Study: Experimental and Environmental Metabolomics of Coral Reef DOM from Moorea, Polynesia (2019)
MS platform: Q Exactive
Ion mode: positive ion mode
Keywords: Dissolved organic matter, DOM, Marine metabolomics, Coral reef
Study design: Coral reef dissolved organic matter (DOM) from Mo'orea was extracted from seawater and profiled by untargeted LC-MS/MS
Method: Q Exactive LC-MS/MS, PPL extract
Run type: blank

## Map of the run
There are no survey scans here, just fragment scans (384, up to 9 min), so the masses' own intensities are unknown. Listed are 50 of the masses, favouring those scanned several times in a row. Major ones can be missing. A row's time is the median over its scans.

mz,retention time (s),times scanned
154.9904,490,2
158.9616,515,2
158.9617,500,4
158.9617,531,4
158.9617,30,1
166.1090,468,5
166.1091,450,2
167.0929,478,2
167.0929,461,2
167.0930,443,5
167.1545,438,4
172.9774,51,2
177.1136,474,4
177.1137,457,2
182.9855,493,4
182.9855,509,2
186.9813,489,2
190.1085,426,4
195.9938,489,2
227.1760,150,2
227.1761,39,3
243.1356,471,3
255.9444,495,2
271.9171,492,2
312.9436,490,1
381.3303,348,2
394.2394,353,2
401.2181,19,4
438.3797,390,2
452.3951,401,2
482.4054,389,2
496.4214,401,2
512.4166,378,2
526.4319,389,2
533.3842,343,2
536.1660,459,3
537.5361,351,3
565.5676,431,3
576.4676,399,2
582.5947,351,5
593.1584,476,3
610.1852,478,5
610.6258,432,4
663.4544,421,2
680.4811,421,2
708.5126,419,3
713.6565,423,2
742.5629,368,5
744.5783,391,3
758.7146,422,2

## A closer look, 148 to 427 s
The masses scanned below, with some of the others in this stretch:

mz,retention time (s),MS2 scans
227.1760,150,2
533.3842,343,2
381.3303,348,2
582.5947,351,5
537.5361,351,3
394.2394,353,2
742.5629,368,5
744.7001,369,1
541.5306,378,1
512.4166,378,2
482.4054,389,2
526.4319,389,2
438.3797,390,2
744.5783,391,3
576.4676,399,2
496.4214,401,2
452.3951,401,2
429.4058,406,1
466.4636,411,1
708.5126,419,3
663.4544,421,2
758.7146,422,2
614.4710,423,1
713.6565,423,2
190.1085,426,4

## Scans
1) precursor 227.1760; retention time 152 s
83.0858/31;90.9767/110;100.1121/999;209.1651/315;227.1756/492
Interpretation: [M+H]+ of C12H22N2O2; best candidate, uncertain: 1,8-diazacyclotetradecane-2,7-dione, O=C1CCCCC(=O)NCCCCCCN1.
Ranked candidates for C12H22N2O2 [M+H]+:
- 0.65 1,8-diazacyclotetradecane-2,7-dione, O=C1CCCCC(=O)NCCCCCCN1
- 0.35 other
Peak assignments:
- 100.1121: C6H14N+
- 209.1651: C12H21N2O+ (H2O lost)
- 227.1756: C12H23N2O2+ precursor

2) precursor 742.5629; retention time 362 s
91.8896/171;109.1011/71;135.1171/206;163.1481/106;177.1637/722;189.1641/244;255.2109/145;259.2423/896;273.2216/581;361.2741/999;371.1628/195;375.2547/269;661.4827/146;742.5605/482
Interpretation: Fragments with one fitting formula: 163.1481 C12H19+, 135.1171 C10H15+, 109.1011 C8H13+.

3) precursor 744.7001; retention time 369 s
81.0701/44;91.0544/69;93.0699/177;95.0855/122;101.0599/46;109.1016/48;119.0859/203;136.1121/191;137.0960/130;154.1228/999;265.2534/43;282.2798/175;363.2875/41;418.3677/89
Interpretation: Fragments with one fitting formula: 154.1228 C9H16NO+, 137.0960 C9H13O+, 136.1121 C9H14N+, 119.0859 C9H11+, 95.0855 C7H11+, 93.0699 C7H9+, 91.0544 C7H7+. Candidate ion formulas, none certain: C52H90NO+, score 0.20; C45H95NO4P+, score 0.14.

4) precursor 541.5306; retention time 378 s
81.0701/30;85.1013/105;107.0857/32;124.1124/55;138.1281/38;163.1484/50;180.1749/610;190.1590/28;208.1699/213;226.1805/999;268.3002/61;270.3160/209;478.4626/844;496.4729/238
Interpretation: C33H69N2O3+; most likely C33H65NO3 as [M+NH4]+. No structure assigned.
Peak assignments:
- 85.1013: C6H13+
- 124.1124: C8H14N+
- 163.1484: C12H19+
- 180.1749: C12H22N+
- 208.1699: C13H22NO+
- 226.1805: C13H24NO2+
- 268.3002: C18H38N+
- 270.3160: C18H40N+
- 478.4626: C31H60NO2+
- 496.4729: C31H62NO3+ (C2H7N lost)

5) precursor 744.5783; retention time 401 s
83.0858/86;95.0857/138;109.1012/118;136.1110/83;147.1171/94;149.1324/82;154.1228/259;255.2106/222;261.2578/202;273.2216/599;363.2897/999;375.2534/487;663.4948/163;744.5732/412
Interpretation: Candidate ion formulas, none certain: C45H78NO7+, score 0.67. Assuming C45H78NO7+: fragment formulas: 375.2534 C23H35O4+, 363.2897 C23H39O3+, 273.2216 C19H29O+, 261.2578 C19H33+, 255.2106 C19H27+, 154.1228 C9H16NO+, 149.1324 C11H17+, 147.1171 C11H15+, 109.1012 C8H13+, 95.0857 C7H11+, 83.0858 C6H11+.

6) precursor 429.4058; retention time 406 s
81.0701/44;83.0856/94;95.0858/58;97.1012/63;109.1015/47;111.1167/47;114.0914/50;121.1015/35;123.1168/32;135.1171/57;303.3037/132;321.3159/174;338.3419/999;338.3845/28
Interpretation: Composition C25H53N2O3+; not identified further. A better scan would help confirm this.
Peak assignments:
- 81.0701: C6H9+
- 83.0856: C6H11+
- 95.0858: C7H11+
- 97.1012: C7H13+
- 109.1015: C8H13+
- 111.1167: C8H15+
- 114.0914: C6H12NO+
- 135.1171: C10H15+
- 321.3159: C22H41O+
- 338.3419: C22H44NO+ (C3H9NO2 lost)

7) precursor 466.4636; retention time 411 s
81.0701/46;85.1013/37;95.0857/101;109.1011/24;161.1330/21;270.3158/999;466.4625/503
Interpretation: Candidate ion formulas, none certain: C30H60NO2+, score 0.53. Assuming C30H60NO2+: fragment formulas: 270.3158 C18H40N+, 95.0857 C7H11+, 81.0701 C6H9+.

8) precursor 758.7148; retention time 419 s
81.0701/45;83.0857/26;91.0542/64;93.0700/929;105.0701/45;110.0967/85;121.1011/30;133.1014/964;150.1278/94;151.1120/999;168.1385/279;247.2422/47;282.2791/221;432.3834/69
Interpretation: Fragments with one fitting formula: 168.1385 C10H18NO+, 151.1120 C10H15O+, 150.1278 C10H16N+, 133.1014 C10H13+, 110.0967 C7H12N+, 93.0700 C7H9+, 91.0542 C7H7+. Candidate ion formulas, none certain: C48H92N3O3+, score 0.16.

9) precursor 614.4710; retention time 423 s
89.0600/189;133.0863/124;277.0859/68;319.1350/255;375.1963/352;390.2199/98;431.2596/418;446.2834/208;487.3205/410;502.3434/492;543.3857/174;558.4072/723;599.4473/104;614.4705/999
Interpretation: Mass differences fit C4H8 to 558.4072. Fragments with one fitting formula: 133.0863 C6H13O3+, 89.0600 C4H9O2+. Often a marker: 133.0863 (polyethylene glycol unit), 89.0600 (polyethylene glycol unit); isomers are possible.

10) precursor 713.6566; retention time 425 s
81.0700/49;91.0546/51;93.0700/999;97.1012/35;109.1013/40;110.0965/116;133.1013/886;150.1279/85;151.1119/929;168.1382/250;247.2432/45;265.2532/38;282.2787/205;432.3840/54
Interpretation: Fragments with one fitting formula: 168.1382 C10H18NO+, 151.1119 C10H15O+, 150.1279 C10H16N+, 133.1013 C10H13+, 110.0965 C7H12N+, 93.0700 C7H9+, 91.0546 C7H7+. Candidate ion formulas, none certain: C46H85N2O3+, score 0.33.

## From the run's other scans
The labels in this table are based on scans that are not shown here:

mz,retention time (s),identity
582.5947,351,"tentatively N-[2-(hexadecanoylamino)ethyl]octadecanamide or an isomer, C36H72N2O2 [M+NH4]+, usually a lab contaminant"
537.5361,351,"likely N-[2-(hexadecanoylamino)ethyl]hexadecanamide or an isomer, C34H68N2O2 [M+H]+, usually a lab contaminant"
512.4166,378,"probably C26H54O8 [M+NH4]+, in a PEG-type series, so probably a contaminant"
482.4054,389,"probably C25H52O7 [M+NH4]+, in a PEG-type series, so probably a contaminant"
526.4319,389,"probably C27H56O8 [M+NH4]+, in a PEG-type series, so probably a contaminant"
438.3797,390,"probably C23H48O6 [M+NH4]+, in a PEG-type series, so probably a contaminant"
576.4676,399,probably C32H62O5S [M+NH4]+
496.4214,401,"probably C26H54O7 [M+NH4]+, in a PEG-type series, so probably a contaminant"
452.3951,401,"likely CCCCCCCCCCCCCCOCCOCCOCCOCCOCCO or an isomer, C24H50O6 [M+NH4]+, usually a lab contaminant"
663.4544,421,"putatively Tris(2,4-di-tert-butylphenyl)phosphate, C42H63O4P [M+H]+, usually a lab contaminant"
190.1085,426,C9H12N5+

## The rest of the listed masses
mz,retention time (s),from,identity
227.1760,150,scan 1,"tentatively 1,8-diazacyclotetradecane-2,7-dione, C12H22N2O2 [M+H]+, usually a lab contaminant"
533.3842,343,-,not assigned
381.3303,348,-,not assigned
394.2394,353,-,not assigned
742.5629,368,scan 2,not assigned
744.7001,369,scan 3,not assigned
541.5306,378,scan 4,probably C33H65NO3 [M+NH4]+
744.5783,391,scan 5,not assigned
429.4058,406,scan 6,probably C25H53N2O3+
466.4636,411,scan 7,not assigned
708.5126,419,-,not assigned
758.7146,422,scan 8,not assigned
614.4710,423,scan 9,not assigned
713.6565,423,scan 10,not assigned